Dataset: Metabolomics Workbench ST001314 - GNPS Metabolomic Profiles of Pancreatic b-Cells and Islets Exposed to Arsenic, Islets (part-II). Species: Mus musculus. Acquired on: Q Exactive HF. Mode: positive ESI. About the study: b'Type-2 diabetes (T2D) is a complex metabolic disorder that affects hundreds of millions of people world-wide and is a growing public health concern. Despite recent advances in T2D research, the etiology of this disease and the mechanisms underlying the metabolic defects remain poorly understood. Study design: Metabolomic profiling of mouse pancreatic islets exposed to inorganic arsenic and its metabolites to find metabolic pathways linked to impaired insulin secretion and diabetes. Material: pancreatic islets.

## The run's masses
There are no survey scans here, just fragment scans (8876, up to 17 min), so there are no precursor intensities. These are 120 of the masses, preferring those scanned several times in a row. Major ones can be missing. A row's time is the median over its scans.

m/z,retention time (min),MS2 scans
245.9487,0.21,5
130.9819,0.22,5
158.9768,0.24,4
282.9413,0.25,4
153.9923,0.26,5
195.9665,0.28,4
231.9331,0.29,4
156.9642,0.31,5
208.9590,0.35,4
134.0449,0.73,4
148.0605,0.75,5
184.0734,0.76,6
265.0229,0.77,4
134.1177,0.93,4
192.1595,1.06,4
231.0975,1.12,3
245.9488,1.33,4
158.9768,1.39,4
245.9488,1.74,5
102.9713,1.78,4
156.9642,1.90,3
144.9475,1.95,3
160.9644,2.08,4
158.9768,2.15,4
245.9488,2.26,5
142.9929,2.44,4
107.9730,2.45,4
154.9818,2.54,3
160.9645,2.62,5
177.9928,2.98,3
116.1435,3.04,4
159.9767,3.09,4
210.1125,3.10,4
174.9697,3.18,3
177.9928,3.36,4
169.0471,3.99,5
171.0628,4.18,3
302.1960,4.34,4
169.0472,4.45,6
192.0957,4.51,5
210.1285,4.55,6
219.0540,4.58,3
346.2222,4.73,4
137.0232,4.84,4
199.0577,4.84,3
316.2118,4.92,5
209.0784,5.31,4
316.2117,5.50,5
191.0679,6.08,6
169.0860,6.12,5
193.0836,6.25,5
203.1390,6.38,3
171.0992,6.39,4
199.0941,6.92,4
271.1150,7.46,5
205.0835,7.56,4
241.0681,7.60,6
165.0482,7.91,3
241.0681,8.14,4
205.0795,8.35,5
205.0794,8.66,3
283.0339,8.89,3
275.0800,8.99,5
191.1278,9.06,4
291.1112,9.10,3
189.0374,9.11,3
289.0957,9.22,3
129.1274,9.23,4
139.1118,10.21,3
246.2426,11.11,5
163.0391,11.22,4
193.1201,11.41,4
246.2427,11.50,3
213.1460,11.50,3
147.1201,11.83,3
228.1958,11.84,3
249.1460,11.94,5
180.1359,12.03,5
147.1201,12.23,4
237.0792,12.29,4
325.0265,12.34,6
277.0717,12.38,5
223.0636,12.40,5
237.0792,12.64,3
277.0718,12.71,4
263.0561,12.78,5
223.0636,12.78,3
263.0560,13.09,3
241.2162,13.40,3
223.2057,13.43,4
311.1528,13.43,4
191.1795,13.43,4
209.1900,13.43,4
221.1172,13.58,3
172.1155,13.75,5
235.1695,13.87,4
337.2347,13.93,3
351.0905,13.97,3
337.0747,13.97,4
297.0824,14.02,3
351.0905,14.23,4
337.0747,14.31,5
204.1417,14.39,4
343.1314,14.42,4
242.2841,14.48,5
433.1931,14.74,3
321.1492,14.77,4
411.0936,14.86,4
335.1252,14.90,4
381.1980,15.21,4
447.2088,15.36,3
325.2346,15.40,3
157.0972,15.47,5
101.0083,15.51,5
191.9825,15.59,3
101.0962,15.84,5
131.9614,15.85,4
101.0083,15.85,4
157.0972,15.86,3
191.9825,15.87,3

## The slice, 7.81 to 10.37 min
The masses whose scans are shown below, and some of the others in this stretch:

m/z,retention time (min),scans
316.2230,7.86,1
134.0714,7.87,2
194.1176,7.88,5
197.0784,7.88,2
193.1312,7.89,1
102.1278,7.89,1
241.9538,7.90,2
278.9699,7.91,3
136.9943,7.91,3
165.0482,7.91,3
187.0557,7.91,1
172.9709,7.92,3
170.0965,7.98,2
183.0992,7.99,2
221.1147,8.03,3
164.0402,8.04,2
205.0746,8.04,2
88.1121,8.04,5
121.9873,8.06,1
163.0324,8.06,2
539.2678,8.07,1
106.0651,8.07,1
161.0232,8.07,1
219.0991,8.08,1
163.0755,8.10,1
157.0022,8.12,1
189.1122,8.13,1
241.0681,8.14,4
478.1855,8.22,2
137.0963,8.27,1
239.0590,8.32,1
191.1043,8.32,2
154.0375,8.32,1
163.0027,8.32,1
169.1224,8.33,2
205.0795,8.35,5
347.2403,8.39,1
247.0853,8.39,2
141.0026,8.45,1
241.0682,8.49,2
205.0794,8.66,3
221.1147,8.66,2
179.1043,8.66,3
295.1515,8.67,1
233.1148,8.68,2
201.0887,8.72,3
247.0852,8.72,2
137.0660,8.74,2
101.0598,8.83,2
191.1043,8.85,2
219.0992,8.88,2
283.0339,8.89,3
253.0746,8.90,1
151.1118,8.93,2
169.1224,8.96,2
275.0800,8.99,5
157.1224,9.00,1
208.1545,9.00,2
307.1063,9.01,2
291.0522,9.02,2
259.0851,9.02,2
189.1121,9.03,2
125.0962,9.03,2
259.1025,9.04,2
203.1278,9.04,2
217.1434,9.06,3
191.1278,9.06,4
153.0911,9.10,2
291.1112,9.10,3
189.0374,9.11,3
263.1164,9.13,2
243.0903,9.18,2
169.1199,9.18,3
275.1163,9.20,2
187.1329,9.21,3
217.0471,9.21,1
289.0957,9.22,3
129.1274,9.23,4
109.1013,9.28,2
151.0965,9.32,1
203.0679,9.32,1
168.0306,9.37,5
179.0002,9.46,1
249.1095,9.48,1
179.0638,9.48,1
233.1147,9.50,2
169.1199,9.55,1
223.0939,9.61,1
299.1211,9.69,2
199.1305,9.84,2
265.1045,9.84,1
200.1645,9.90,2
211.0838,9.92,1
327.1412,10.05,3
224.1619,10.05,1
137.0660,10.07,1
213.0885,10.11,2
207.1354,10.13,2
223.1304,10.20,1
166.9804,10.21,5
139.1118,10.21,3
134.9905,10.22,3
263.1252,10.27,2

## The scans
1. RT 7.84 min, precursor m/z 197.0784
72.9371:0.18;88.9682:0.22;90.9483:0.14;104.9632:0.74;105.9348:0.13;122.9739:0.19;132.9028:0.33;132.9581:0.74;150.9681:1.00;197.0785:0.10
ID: Likely inorganic or metal-containing ion.

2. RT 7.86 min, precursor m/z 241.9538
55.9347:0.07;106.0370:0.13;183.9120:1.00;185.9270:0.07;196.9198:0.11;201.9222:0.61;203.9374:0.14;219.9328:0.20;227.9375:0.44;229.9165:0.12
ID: Likely inorganic or metal-containing ion.

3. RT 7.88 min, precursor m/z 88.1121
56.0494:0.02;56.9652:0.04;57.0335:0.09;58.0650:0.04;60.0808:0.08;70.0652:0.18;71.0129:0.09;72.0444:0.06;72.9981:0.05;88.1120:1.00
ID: Losses from the precursor: C2H4 to 60.0808. C5H14N+; most likely C5H13N as [M+H]+. No structure assigned.

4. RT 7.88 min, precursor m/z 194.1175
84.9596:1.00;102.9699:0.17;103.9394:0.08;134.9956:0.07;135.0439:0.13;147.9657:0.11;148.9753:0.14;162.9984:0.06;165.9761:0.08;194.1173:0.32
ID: Losses from the precursor: C3H9N to 135.0439. Tentative composition C11H16NO2+. This spectrum alone may not be enough to confirm it. Some main peaks are unassigned, so the spectrum may be mixed.

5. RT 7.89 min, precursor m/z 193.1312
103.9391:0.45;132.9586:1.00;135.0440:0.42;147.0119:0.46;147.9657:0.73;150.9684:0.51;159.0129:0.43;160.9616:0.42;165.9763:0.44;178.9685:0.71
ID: Likely inorganic or metal-containing ion.

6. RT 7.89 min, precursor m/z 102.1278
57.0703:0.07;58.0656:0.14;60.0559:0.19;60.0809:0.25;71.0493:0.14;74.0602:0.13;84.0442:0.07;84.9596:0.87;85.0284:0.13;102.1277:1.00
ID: Losses from the precursor: C3H6 to 60.0809. C6H16N+; most likely C6H15N as [M+H]+. No structure assigned.

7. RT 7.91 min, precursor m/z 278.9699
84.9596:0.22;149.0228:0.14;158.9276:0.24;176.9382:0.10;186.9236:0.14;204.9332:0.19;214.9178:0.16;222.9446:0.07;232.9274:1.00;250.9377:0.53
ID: Likely inorganic or metal-containing ion.

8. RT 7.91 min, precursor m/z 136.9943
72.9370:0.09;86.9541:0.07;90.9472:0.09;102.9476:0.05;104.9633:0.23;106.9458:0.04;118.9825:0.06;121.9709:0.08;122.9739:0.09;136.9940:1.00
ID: Likely inorganic or metal-containing ion.

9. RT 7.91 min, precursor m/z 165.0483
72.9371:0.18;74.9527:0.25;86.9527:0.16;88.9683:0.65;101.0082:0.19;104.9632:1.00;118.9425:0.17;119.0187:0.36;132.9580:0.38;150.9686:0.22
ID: Likely inorganic or metal-containing ion.

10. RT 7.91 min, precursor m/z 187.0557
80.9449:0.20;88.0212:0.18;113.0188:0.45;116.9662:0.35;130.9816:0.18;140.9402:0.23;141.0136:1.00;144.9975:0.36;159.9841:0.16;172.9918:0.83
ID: Losses from the precursor: C2H6O to 141.0136.

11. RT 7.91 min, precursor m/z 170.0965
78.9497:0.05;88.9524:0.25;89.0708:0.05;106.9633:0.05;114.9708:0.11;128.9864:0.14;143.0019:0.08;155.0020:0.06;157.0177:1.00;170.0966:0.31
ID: Tentative composition C12H12N+. Some main peaks are unassigned, so the spectrum may be mixed.

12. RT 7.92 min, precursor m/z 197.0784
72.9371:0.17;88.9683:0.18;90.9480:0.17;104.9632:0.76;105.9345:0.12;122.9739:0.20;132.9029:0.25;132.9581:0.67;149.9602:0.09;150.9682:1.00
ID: Likely inorganic or metal-containing ion.

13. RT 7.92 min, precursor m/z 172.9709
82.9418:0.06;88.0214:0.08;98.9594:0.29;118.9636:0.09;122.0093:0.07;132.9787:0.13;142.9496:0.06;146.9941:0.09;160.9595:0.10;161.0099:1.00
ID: Likely inorganic or metal-containing ion.

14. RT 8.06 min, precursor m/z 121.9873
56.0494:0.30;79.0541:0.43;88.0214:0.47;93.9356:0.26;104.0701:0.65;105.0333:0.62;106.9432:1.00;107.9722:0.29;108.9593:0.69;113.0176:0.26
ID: No confident match or formula.

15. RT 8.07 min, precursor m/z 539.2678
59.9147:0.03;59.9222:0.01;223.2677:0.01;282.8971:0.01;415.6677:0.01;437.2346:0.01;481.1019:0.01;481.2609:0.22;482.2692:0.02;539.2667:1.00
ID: Formula candidates: C28H43O8S+ 0.23.

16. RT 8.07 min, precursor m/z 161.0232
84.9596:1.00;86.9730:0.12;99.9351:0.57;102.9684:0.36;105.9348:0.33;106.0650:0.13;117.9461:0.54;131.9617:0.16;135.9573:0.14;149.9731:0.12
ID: Likely inorganic or metal-containing ion.

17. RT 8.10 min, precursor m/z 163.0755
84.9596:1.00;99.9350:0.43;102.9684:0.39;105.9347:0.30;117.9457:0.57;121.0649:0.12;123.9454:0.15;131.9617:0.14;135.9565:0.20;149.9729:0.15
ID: Likely inorganic or metal-containing ion.

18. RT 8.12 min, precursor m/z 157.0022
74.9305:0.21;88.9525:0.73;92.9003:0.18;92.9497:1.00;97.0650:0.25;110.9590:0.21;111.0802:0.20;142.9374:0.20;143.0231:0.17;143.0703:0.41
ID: Unknown.

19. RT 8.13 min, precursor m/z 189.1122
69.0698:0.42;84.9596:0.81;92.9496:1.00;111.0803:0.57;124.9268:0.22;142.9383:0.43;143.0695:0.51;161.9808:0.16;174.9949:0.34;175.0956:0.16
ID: Losses from the precursor: C2H6O to 143.0695. C9H17O4+; most likely C9H16O4 as [M+H]+. No structure assigned. Some main peaks are unassigned, so the spectrum may be mixed.

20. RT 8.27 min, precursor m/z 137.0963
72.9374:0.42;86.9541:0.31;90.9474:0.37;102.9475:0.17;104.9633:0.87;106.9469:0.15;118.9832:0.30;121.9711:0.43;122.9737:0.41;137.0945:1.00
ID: Tentative composition C9H13O+. This spectrum alone may not be enough to confirm it.

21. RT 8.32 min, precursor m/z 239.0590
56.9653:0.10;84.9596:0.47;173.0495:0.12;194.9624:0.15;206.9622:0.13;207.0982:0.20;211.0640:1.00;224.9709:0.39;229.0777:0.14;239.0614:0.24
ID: Losses from the precursor: CO to 211.0640.

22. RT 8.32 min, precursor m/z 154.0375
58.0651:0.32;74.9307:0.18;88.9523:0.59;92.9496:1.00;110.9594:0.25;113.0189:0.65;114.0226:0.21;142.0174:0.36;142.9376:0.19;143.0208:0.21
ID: Unknown.

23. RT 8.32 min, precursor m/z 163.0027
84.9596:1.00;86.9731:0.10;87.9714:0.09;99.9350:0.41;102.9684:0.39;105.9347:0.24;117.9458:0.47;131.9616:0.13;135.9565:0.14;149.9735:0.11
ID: Likely inorganic or metal-containing ion.

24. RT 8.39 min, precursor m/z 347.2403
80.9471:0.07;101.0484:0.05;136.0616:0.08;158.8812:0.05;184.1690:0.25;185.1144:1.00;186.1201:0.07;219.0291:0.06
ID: C16H36NaO6+; most likely C8H18O3 as [2M+Na]+. No structure assigned. Another ion of the same compound would help confirm this.

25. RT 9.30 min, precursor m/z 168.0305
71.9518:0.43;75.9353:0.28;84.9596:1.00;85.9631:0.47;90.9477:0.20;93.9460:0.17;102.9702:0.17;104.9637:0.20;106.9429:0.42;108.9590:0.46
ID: Likely inorganic or metal-containing ion.

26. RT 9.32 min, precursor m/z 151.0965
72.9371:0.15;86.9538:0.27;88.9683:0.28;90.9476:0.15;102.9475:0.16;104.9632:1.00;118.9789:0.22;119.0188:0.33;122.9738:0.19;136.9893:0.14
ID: Tentative composition C6H15O4+. Some main peaks are unassigned, so the spectrum may be mixed.

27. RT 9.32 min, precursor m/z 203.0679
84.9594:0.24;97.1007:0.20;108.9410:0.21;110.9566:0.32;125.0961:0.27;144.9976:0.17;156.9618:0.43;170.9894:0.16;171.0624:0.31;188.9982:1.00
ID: Unknown.

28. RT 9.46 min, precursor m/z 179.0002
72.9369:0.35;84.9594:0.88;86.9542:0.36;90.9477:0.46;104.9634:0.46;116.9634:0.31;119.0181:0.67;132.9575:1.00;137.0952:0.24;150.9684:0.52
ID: Likely inorganic or metal-containing ion.

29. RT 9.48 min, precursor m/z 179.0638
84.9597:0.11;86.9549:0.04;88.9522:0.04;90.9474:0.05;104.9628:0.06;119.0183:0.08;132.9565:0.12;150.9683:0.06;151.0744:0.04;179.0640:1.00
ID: No annotation.

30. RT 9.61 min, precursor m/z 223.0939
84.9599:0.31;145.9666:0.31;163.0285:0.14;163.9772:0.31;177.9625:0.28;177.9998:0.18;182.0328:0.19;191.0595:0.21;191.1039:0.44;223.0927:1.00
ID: Tentative composition C10H16NaO4+. This scan alone may not settle the call.

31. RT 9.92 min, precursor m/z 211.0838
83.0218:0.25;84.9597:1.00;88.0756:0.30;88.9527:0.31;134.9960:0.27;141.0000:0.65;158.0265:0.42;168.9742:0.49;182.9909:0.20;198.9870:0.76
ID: Not annotated.

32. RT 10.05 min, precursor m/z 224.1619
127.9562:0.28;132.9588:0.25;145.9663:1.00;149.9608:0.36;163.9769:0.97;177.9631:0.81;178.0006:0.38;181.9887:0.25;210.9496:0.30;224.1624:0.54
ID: Likely inorganic or metal-containing ion.

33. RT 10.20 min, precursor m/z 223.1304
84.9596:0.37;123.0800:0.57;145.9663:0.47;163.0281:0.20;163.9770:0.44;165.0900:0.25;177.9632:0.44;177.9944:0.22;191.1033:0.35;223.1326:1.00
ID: Losses from the precursor: CH4O to 191.1033.

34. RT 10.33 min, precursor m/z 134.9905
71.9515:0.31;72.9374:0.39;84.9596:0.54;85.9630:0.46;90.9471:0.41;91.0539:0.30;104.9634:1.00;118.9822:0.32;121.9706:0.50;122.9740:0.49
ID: Likely inorganic or metal-containing ion.

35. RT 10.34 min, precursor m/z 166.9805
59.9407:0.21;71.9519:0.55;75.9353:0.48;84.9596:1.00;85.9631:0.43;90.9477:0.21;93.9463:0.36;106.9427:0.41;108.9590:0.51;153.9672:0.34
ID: Likely inorganic or metal-containing ion.

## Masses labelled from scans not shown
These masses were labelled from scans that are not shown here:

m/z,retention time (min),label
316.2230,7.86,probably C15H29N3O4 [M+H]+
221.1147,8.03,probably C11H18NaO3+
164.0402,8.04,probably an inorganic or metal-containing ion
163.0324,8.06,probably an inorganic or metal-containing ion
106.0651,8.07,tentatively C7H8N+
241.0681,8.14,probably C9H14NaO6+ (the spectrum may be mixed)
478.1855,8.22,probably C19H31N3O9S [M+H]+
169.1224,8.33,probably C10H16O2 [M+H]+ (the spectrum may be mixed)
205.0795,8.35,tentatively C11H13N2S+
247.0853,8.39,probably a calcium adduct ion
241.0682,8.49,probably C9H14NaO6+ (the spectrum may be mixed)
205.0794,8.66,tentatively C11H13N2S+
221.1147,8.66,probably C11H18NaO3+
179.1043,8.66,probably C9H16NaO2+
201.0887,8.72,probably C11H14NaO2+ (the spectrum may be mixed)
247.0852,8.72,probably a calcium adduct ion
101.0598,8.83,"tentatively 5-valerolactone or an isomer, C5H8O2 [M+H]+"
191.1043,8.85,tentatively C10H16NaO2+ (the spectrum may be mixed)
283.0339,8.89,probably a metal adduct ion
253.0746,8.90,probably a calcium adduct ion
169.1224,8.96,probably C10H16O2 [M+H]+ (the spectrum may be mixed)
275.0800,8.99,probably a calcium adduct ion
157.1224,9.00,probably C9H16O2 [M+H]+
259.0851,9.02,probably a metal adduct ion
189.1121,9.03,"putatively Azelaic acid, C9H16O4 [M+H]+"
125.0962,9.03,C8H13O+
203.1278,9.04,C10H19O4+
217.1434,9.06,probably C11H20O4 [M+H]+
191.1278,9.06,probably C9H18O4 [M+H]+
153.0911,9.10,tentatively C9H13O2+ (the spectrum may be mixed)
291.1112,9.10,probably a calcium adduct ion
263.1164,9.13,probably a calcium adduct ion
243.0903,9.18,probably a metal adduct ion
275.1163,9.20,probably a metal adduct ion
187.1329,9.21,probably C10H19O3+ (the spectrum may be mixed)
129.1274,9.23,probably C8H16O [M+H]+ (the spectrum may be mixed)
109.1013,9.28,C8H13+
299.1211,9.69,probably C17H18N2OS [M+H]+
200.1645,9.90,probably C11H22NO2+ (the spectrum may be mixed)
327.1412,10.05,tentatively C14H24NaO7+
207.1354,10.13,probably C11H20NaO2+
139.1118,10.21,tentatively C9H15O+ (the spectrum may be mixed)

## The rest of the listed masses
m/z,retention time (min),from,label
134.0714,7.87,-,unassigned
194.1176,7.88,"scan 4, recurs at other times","tentatively C11H16NO2+ (the spectrum may be mixed) (perhaps background, or a peak's tail)"
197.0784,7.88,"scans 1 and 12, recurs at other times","probably an inorganic or metal-containing ion (perhaps background, or a peak's tail)"
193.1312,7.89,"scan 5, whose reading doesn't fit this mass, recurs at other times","unassigned (perhaps background, or a peak's tail)"
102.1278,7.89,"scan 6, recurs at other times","probably C6H15N [M+H]+ (perhaps background, or a peak's tail)"
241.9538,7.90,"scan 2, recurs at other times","probably an inorganic or metal-containing ion (perhaps background, or a peak's tail)"
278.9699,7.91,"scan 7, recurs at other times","probably an inorganic or metal-containing ion (perhaps background, or a peak's tail)"
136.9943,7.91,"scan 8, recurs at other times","probably an inorganic or metal-containing ion (perhaps background, or a peak's tail)"
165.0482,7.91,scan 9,probably an inorganic or metal-containing ion
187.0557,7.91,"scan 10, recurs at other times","unassigned (perhaps background, or a peak's tail)"
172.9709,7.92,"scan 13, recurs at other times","probably an inorganic or metal-containing ion (perhaps background, or a peak's tail)"
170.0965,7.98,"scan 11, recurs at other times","tentatively C12H12N+ (the spectrum may be mixed) (perhaps background, or a peak's tail)"
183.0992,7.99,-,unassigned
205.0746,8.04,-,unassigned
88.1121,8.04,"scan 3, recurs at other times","probably C5H13N [M+H]+ (perhaps background, or a peak's tail)"
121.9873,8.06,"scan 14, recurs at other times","unassigned (perhaps background, or a peak's tail)"
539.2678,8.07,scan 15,unassigned
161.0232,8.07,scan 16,probably an inorganic or metal-containing ion
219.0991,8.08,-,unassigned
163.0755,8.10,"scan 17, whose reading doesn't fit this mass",unassigned
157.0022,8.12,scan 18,unassigned
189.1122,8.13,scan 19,probably C9H16O4 [M+H]+ (the spectrum may be mixed)
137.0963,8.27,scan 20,tentatively C9H13O+
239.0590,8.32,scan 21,unassigned
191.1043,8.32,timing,probably [M+Na]+ of the molecule that gives 169.1224 (C10H16O2)
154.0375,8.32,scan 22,unassigned
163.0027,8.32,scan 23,probably an inorganic or metal-containing ion
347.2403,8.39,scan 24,probably C8H18O3 [2M+Na]+
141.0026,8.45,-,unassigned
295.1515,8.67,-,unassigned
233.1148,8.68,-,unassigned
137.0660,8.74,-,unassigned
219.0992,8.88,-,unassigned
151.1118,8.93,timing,probably [M+H-H2O]+ of the molecule that gives 169.1224 (C10H16O2)
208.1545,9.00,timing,probably [M+NH4]+ of the molecule that gives 191.1278 (C9H18O4)
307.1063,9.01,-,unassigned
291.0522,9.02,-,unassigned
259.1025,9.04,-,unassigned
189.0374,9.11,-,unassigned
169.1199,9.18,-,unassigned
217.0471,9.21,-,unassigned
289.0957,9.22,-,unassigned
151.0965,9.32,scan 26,tentatively C6H15O4+ (the spectrum may be mixed)
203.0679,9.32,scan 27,unassigned
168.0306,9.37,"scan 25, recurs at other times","probably an inorganic or metal-containing ion (perhaps background, or a peak's tail)"
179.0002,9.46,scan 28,probably an inorganic or metal-containing ion
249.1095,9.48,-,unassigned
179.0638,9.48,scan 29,unassigned
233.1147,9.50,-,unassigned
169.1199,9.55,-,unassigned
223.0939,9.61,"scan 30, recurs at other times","tentatively C10H16NaO4+ (perhaps background, or a peak's tail)"
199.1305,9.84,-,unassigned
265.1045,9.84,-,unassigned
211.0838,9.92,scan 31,unassigned
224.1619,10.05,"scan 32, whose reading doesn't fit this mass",unassigned
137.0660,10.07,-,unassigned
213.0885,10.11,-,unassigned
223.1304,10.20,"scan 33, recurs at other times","unassigned (perhaps background, or a peak's tail)"
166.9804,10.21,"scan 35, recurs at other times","probably an inorganic or metal-containing ion (perhaps background, or a peak's tail)"
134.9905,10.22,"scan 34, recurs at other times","probably an inorganic or metal-containing ion (perhaps background, or a peak's tail)"
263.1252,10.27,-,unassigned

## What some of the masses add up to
- At 8.33 min, 2 masses probably come from one molecule, C10H16O2: 169.1224 [M+H]+ and 191.1043 [M+Na]+.
- At 8.96 min, 2 masses probably come from one molecule, C10H16O2: 169.1224 [M+H]+ and 151.1118 [M+H-H2O]+.
- At 9.06 min, 2 masses probably come from one molecule, C9H18O4: 191.1278 [M+H]+ and 208.1545 [M+NH4]+.